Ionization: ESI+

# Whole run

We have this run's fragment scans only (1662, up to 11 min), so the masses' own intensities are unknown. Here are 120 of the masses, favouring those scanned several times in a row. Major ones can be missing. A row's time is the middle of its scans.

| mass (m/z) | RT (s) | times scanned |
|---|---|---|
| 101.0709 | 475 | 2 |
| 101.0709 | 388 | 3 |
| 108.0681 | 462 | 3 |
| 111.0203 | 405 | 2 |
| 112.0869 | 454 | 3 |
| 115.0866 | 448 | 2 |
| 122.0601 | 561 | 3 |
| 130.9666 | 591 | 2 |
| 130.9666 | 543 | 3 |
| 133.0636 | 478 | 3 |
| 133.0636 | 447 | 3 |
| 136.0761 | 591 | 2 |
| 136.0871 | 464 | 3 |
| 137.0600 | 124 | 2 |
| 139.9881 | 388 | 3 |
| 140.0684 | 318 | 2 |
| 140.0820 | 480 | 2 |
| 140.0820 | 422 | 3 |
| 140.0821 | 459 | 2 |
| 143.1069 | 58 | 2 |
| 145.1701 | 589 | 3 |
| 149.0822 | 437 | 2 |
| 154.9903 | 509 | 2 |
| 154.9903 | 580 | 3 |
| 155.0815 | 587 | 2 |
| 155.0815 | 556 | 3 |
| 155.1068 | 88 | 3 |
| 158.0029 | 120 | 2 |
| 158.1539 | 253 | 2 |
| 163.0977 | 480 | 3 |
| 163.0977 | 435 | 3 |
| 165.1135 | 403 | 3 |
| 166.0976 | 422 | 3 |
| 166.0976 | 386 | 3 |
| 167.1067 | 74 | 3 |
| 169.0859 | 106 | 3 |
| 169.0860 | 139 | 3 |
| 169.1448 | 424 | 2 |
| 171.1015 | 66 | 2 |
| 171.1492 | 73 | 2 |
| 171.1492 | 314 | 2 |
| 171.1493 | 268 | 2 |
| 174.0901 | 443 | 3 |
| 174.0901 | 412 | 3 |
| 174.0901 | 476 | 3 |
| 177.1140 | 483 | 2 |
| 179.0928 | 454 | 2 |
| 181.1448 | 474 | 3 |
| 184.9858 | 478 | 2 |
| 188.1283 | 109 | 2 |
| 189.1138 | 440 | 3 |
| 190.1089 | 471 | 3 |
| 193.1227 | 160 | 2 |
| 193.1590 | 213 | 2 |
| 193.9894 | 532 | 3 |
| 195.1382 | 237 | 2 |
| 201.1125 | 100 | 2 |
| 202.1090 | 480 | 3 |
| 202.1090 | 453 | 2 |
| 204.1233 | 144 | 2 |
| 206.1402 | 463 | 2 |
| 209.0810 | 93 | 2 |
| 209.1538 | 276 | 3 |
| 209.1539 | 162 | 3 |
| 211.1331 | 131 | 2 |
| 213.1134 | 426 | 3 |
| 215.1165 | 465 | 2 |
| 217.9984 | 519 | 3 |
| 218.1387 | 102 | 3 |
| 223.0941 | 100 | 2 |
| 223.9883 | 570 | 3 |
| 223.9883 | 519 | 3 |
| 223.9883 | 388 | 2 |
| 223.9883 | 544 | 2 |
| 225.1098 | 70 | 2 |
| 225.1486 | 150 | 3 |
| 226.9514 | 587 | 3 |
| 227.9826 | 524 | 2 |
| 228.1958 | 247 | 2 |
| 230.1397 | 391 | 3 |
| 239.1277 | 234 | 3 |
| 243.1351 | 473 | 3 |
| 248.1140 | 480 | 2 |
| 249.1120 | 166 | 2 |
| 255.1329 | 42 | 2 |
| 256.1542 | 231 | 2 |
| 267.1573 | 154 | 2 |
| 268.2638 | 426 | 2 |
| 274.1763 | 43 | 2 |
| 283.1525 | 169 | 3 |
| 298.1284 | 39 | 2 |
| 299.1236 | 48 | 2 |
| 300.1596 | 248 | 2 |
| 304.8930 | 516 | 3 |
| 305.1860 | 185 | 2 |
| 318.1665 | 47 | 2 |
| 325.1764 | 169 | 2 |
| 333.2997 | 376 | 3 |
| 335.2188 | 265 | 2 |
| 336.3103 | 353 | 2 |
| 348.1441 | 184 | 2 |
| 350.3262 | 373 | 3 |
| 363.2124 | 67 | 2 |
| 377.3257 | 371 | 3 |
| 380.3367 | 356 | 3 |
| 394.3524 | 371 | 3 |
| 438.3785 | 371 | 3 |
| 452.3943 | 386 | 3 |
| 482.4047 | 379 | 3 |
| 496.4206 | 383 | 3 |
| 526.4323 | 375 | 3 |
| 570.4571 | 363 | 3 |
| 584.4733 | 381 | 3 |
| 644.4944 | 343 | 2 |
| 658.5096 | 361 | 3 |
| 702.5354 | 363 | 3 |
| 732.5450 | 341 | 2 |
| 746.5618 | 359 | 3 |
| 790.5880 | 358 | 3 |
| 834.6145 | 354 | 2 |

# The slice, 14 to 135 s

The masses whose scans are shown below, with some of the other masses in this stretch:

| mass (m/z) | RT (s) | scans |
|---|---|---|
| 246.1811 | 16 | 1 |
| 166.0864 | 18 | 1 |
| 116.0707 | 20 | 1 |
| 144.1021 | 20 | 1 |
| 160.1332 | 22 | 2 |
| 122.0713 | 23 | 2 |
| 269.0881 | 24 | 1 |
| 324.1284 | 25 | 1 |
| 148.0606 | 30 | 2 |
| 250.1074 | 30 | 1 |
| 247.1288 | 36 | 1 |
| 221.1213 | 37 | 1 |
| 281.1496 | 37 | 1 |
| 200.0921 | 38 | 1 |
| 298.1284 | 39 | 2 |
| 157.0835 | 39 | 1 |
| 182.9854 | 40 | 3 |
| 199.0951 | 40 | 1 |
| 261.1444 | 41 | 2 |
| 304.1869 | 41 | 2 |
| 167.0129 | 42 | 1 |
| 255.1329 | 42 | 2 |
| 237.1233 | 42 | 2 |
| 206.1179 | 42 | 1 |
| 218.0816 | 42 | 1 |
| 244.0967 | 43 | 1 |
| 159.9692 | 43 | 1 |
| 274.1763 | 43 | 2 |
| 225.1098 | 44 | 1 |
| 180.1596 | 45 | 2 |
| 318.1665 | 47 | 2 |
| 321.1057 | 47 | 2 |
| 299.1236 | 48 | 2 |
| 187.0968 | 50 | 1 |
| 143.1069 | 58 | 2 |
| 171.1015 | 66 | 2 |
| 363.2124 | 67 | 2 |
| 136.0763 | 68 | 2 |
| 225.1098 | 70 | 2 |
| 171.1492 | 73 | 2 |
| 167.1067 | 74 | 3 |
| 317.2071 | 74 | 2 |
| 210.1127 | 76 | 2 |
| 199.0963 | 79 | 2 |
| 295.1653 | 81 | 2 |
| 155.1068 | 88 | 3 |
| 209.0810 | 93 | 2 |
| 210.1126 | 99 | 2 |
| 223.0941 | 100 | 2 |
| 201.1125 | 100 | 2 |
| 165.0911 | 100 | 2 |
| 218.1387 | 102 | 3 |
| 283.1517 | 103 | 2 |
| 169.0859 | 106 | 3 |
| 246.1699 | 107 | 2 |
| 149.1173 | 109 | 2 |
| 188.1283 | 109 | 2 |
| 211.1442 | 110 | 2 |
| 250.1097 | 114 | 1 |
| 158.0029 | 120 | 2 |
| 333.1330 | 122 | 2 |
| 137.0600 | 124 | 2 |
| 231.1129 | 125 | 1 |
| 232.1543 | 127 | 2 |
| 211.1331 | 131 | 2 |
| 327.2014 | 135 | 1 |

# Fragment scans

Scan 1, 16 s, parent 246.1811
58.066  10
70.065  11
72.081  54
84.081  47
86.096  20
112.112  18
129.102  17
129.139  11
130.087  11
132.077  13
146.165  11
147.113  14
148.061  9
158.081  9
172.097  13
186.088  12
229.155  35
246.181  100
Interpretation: Likely formula C11H23N3O3 ([M+H]+, ion C11H24N3O3+). Likely class: Carboxylic acids and derivatives.
Candidates for C11H23N3O3 [M+H]+, with the chance of each: N8-succinylspermidine, NCCCNCCCCNC(=O)CCC(=O)O, p=0.45; something else, p=0.55
Peak assignments: 58.066 = C3H8N+; 70.065 = C4H8N+; 72.081 = C4H10N+; 84.081 = C5H10N+; 86.096 = C5H12N+; 112.112 = C7H14N+; 129.102 = C6H13N2O+; 129.139 = C7H17N2+; 130.087 = C6H12NO2+; 132.077 = C4H10N3O2+; 146.165 = C7H20N3+; 147.113 = C6H15N2O2+ loss of C5H9NO; 158.081 = C7H12NO3+ loss of C4H12N2; 172.097 = C8H14NO3+ loss of C3H10N2; 229.155 = C11H21N2O3+ loss of NH3; 246.181 = precursor

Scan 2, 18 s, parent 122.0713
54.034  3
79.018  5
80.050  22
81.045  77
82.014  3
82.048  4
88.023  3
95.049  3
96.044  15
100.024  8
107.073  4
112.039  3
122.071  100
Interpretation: Composition C6H8N3+; not identified further.
Peak assignments: 80.050 = C5H6N+ loss of CH2N2; 81.045 = C4H5N2+ loss of C2H3N; 122.071 = precursor

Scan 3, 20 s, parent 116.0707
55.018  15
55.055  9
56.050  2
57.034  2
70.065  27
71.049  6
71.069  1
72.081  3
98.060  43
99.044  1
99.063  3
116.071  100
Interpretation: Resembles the [M+H]+ spectrum of 5-aminolevulinic acid (NCC(=O)CCC(=O)O, m/z 132.0655); the precursor differs by -O. 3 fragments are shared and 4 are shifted. That gives C5H9NO2 ([M+H]+). Treat the relationship as a lead only.
Peak assignments: 55.018 = C3H3O+ loss of C2H7NO; 55.055 = C4H7+ loss of CH3NO2; 56.050 = C3H6N+ loss of C2H4O2; 57.034 = C3H5O+ loss of C2H5NO; 70.065 = C4H8N+ loss of CH2O2; 71.049 = C4H7O+ loss of CH3NO; 98.060 = C5H8NO+ loss of H2O; 116.071 = precursor

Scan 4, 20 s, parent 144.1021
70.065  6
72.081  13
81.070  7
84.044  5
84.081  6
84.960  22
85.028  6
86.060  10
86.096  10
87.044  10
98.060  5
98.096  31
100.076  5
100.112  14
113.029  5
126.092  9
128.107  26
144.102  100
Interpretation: Composition C7H14NO2+; not identified further.
Peak assignments: 70.065 = C4H8N+ loss of C3H6O2; 72.081 = C4H10N+ loss of C3H4O2; 81.070 = C6H9+ loss of CH5NO2; 84.044 = C4H6NO+ loss of C3H8O; 84.081 = C5H10N+ loss of C2H4O2; 85.028 = C4H5O2+ loss of C3H9N; 86.060 = C4H8NO+ loss of C3H6O; 86.096 = C5H12N+ loss of C2H2O2; 87.044 = C4H7O2+ loss of C3H7N; 98.060 = C5H8NO+ loss of C2H6O; 98.096 = C6H12N+ loss of CH2O2; 100.076 = C5H10NO+ loss of C2H4O; 100.112 = C6H14N+ loss of CO2; 126.092 = C7H12NO+ loss of H2O; 144.102 = precursor

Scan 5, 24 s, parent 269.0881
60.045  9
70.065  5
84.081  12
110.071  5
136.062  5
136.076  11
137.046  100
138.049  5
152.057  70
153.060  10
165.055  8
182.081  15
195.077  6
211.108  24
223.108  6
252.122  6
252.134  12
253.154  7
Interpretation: Likely formula C10H12N4O5 ([M+H]+, ion C10H13N4O5+).
Candidates for C10H12N4O5 [M+H]+, with the chance of each: Inosine, O=c1nc[nH]c2c1ncn2C1OC(CO)C(O)C1O, p=0.17; Allopurinol riboside, OCC1OC(n2ncc3c(O)ncnc32)C(O)C1O, p=0.04; something else, p=0.79
Peak assignments: 60.045 = C2H6NO+; 70.065 = C4H8N+; 84.081 = C5H10N+; 110.071 = C5H8N3+; 136.076 = C8H10NO+; 137.046 = C5H5N4O+; 182.081 = C9H12NO3+ loss of CHN3O2; 195.077 = C9H11N2O3+ loss of CH2N2O2

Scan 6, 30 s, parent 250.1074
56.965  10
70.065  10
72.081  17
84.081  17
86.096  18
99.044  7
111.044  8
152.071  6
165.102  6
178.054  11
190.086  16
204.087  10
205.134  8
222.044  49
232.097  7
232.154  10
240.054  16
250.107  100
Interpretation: Best ion formula, uncertain: C13H16NO4+.
Peak assignments: 70.065 = C4H8N+; 72.081 = C4H10N+; 84.081 = C5H10N+; 86.096 = C5H12N+; 99.044 = C5H7O2+; 111.044 = C6H7O2+; 152.071 = C8H10NO2+ loss of C5H6O2; 190.086 = C11H12NO2+ loss of C2H4O2; 232.097 = C13H14NO3+ loss of H2O; 250.107 = precursor

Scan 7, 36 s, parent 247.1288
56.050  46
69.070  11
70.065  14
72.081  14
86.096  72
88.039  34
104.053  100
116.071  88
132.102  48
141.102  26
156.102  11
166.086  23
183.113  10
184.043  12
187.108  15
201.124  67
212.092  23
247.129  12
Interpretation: Composition C10H19N2O5+; not identified further. Likely class: Carboxylic acids and derivatives.
Peak assignments: 56.050 = C3H6N+; 69.070 = C5H9+; 70.065 = C4H8N+; 72.081 = C4H10N+; 86.096 = C5H12N+; 88.039 = C3H6NO2+; 116.071 = C5H10NO2+; 132.102 = C6H14NO2+; 141.102 = C7H13N2O+; 156.102 = C8H14NO2+ loss of C2H5NO3; 166.086 = C9H12NO2+; 183.113 = C9H15N2O2+ loss of CH2O2 + H2O; 187.108 = C8H15N2O3+ loss of C2H4O2; 201.124 = C9H17N2O3+ loss of CH2O2; 212.092 = C10H14NO4+ loss of H2O + NH3; 247.129 = precursor

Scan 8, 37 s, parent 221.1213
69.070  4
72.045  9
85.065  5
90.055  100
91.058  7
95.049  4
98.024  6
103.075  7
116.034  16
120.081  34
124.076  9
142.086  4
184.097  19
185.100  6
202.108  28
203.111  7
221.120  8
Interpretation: Likely pantothenic acid, CC(C)(CO)C(O)C(=O)NCCC(=O)O (C9H17NO5, [M+H]+). The selected precursor is its M+1 isotope peak.

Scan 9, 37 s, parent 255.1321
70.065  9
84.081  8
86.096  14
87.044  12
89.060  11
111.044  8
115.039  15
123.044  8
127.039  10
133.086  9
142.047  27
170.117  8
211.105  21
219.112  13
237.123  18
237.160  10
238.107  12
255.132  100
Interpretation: Likely formula C10H20N2O4 ([M+Na]+, ion C10H20N2NaO4+). Likely class: Carboxylic acids and derivatives. A better scan would help confirm this.
Peak assignments: 70.065 = C4H8N+; 84.081 = C5H10N+; 86.096 = C5H12N+; 87.044 = C4H7O2+; 89.060 = C4H9O2+; 111.044 = C6H7O2+; 115.039 = C5H7O3+; 123.044 = C7H7O2+; 127.039 = C6H7O3+; 133.086 = C6H13O3+; 142.047 = C4H9NNaO3+; 170.117 = C9H16NO2+ loss of CH4NNaO2; 211.105 = C8H16N2NaO3+ loss of C2H4O; 255.132 = precursor

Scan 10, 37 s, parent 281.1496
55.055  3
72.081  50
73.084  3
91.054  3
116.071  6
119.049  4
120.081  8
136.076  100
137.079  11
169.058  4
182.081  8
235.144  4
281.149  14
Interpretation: [M+H]+ of C14H20N2O4; a weak lead is Val-Tyr, CC(C)C(N)C(=O)NC(Cc1ccc(O)cc1)C(=O)O or something close to it. Likely class: Carboxylic acids and derivatives.
Candidates for C14H20N2O4 [M+H]+, with the chance of each: Val-Tyr, CC(C)C(N)C(=O)NC(Cc1ccc(O)cc1)C(=O)O, p=0.22; Tyrosyl-Valine, CC(C)C(NC(=O)C(N)Cc1ccc(O)cc1)C(=O)O, p=0.05; something else, p=0.73
Peak assignments: 72.081 = C4H10N+; 116.071 = C5H10NO2+; 120.081 = C8H10N+; 136.076 = C8H10NO+; 182.081 = C9H12NO3+ loss of C5H9NO; 281.149 = precursor

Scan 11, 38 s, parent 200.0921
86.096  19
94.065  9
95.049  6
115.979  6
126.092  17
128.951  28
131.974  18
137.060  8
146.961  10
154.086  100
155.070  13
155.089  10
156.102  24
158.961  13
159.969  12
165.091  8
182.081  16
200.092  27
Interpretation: Best ion formula, uncertain: C9H14NO4+. Likely class: Carboxylic acids and derivatives.
Peak assignments: 86.096 = C5H12N+; 94.065 = C6H8N+; 95.049 = C6H7O+; 126.092 = C7H12NO+ loss of C2H2O3; 137.060 = C8H9O2+ loss of CH5NO2; 154.086 = C8H12NO2+ loss of CH2O2; 155.070 = C8H11O3+ loss of CH3NO; 156.102 = C8H14NO2+ loss of CO2; 182.081 = C9H12NO3+ loss of H2O; 200.092 = precursor

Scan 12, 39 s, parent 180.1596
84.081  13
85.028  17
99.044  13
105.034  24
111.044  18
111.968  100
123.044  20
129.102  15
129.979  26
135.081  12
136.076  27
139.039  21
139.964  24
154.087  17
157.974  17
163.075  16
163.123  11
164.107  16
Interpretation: Likely inorganic or metal-containing ion. A better scan would help confirm this.

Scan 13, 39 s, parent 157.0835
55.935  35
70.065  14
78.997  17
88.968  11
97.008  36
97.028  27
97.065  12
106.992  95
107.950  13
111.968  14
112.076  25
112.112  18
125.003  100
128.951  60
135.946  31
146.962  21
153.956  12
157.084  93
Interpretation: Fragments with one fitting formula: 112.076 C6H10NO+, 97.028 C5H5O2+.

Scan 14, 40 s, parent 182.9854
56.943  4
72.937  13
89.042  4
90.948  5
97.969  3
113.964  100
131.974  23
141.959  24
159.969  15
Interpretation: Likely inorganic or metal-containing ion.

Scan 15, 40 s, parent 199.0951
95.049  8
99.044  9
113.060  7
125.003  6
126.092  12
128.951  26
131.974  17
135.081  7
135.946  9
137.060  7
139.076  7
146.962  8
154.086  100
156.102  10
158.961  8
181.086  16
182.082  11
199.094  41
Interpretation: Fragments with one fitting formula: 154.086 C8H12NO2+, 139.076 C8H11O2+, 137.060 C8H9O2+, 135.081 C9H11O+, 126.092 C7H12NO+, 113.060 C6H9O2+, 99.044 C5H7O2+, 95.049 C6H7O+.

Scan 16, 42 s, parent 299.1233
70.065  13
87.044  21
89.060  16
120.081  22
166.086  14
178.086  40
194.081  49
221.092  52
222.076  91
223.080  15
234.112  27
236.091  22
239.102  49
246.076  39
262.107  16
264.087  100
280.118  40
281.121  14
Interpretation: Best ion formula, uncertain: C13H19N2O6+.
Candidates for C13H15NO6 [M+NH4]+, with the chance of each: O=C(O)CCc1cc(O)c2n(c1=O)C(C(=O)O)CCC2, p=0.16; something else, p=0.84
Peak assignments: 70.065 = C4H8N+; 87.044 = C4H7O2+; 89.060 = C4H9O2+; 120.081 = C8H10N+; 166.086 = C9H12NO2+; 178.086 = C10H12NO2+; 194.081 = C10H12NO3+; 221.092 = C11H13N2O3+ loss of C2H6O3; 222.076 = C11H12NO4+ loss of C2H7NO2; 236.091 = C12H14NO4+ loss of CH5NO2; 239.102 = C11H15N2O4+ loss of C2H4O2; 246.076 = C13H12NO4+ loss of 2 H2O + NH3; 264.087 = C13H14NO5+ loss of H2O + NH3

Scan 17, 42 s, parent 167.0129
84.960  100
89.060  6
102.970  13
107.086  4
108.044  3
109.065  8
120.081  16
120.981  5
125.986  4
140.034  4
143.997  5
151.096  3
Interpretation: Reads as calcium adduct ion (CaC5H7N2O2+).

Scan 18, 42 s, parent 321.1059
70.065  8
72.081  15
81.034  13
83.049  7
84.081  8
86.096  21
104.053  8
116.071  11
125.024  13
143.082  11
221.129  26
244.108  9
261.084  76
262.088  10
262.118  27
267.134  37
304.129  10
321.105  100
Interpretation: Mass differences fit C2H4O2 to 261.084. Fragments with one fitting formula: 143.082 C6H11N2O2+, 125.024 C6H5O3+, 116.071 C5H10NO2+, 86.096 C5H12N+, 84.081 C5H10N+, 83.049 C5H7O+, 81.034 C5H5O+, 72.081 C4H10N+, 70.065 C4H8N+.

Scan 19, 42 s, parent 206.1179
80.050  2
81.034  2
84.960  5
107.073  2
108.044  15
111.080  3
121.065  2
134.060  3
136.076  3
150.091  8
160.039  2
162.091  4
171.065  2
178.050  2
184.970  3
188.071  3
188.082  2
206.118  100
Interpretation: Best ion formula, uncertain: C12H16NO2+.
Peak assignments: 80.050 = C5H6N+; 81.034 = C5H5O+; 107.073 = C7H9N+•; 108.044 = C6H6NO+ loss of C6H10O; 111.080 = C7H11O+ loss of C5H5NO; 121.065 = C8H9O+ loss of C4H7NO; 134.060 = C8H8NO+ loss of C4H8O; 136.076 = C8H10NO+ loss of C4H6O; 150.091 = C9H12NO+ loss of C3H4O; 162.091 = C10H12NO+ loss of C2H4O; 206.118 = precursor

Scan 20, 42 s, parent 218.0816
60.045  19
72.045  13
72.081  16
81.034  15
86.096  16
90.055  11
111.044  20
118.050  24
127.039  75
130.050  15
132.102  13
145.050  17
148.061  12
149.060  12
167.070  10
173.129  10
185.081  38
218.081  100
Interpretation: Fragments with one fitting formula: 111.044 C6H7O2+, 81.034 C5H5O+, 72.045 C3H6NO+, 60.045 C2H6NO+.

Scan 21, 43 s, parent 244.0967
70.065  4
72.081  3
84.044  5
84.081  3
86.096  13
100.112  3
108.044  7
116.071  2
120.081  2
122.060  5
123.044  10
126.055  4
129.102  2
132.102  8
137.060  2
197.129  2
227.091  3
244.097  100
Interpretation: Likely formula C14H13NO3 ([M+H]+, ion C14H14NO3+).

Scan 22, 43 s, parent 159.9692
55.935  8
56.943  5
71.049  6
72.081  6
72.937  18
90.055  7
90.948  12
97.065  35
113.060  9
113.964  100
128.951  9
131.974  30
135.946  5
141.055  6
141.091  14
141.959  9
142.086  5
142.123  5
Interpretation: Likely inorganic or metal-containing ion.

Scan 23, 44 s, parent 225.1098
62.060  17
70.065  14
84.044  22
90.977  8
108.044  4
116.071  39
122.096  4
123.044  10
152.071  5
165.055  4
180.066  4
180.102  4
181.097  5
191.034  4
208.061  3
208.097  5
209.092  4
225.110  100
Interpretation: Fragments with one fitting formula: 152.071 C8H10NO2+, 122.096 C8H12N+, 116.071 C5H10NO2+, 70.065 C4H8N+, 62.060 C2H8NO+.

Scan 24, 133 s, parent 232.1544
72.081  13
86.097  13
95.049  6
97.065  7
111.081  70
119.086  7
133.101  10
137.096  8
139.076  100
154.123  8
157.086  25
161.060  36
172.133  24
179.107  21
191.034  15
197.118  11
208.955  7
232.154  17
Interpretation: Composition C11H22NO4+; not identified further.
Peak assignments: 95.049 = C6H7O+; 97.065 = C6H9O+; 111.081 = C7H11O+; 119.086 = C9H11+; 133.101 = C10H13+; 137.096 = C9H13O+; 139.076 = C8H11O2+; 154.123 = C9H16NO+ loss of C2H6O3; 157.086 = C8H13O3+ loss of C3H9NO; 172.133 = C9H18NO2+ loss of C2H4O2; 179.107 = C11H15O2+ loss of 2 H2O + NH3; 197.118 = C11H17O3+ loss of H2O + NH3; 232.154 = precursor

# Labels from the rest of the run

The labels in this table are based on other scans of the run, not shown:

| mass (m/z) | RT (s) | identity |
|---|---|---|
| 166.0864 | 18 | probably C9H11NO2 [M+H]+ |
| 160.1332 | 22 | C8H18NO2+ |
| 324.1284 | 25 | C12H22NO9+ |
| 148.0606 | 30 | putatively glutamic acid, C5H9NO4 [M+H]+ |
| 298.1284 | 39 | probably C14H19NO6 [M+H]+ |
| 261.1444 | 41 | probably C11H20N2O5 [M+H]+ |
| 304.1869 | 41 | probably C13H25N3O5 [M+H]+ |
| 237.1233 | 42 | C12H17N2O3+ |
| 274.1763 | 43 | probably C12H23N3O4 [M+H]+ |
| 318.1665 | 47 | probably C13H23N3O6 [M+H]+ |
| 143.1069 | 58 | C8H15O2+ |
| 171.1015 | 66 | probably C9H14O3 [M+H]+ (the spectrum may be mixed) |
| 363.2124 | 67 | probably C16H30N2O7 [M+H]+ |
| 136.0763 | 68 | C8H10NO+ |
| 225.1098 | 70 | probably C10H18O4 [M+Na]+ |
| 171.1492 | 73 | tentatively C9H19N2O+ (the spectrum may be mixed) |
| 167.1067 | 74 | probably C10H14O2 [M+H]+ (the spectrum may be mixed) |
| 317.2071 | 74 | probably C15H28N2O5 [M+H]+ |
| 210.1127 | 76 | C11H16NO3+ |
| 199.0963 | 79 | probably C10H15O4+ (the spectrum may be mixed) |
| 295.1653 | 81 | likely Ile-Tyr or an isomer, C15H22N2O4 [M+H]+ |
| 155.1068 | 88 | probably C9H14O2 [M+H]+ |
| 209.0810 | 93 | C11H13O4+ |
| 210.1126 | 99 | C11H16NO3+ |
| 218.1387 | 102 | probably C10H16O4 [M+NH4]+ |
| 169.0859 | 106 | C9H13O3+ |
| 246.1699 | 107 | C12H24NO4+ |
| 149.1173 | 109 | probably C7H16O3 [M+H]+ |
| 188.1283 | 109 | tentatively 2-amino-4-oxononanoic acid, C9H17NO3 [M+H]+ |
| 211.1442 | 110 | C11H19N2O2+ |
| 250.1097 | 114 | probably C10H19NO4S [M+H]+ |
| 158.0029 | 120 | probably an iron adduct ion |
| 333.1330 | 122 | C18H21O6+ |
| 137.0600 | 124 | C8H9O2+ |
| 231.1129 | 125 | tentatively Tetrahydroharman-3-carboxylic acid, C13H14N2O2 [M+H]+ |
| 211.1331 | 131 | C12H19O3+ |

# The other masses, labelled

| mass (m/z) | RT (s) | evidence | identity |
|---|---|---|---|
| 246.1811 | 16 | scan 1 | probably C11H23N3O3 [M+H]+ |
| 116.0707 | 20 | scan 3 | probably C5H9NO2 [M+H]+ |
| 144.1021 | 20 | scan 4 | C7H14NO2+ |
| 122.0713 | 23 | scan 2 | C6H8N3+ |
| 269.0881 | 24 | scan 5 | probably C10H12N4O5 [M+H]+ |
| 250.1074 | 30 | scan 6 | tentatively C13H16NO4+ |
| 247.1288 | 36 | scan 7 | C10H19N2O5+ |
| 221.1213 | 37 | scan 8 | perhaps an isotope peak of C9H18NO5+ |
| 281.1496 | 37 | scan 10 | tentatively Val-Tyr or an isomer, C14H20N2O4 [M+H]+ |
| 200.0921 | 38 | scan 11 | tentatively C9H14NO4+ |
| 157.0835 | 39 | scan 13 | unassigned |
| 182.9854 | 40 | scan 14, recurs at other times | probably an inorganic or metal-containing ion (perhaps background, or a peak's tail) |
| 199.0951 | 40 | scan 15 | unassigned |
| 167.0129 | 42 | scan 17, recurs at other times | probably a calcium adduct ion (perhaps background, or a peak's tail) |
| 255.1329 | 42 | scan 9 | probably C10H20N2O4 [M+Na]+ |
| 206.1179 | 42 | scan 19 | tentatively C12H16NO2+ |
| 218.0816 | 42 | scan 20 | unassigned |
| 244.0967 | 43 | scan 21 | probably C14H13NO3 [M+H]+ |
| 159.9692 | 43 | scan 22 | probably an inorganic or metal-containing ion |
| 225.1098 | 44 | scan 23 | unassigned |
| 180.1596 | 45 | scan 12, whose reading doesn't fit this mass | unassigned |
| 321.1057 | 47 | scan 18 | unassigned |
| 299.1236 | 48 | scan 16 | tentatively C13H19N2O6+ |
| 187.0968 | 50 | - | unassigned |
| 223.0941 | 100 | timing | probably [M+Na]+ of the molecule that gives 218.1387 (C10H16O4) |
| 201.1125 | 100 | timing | probably [M+H]+ of the molecule that gives 218.1387 (C10H16O4) |
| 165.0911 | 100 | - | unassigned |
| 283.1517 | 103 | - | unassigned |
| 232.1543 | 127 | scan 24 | C11H22NO4+ |
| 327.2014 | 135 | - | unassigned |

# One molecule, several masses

- At 102 s, 3 masses probably come from one molecule, C10H16O4: 218.1387 [M+NH4]+, 201.1125 [M+H]+ and 223.0941 [M+Na]+.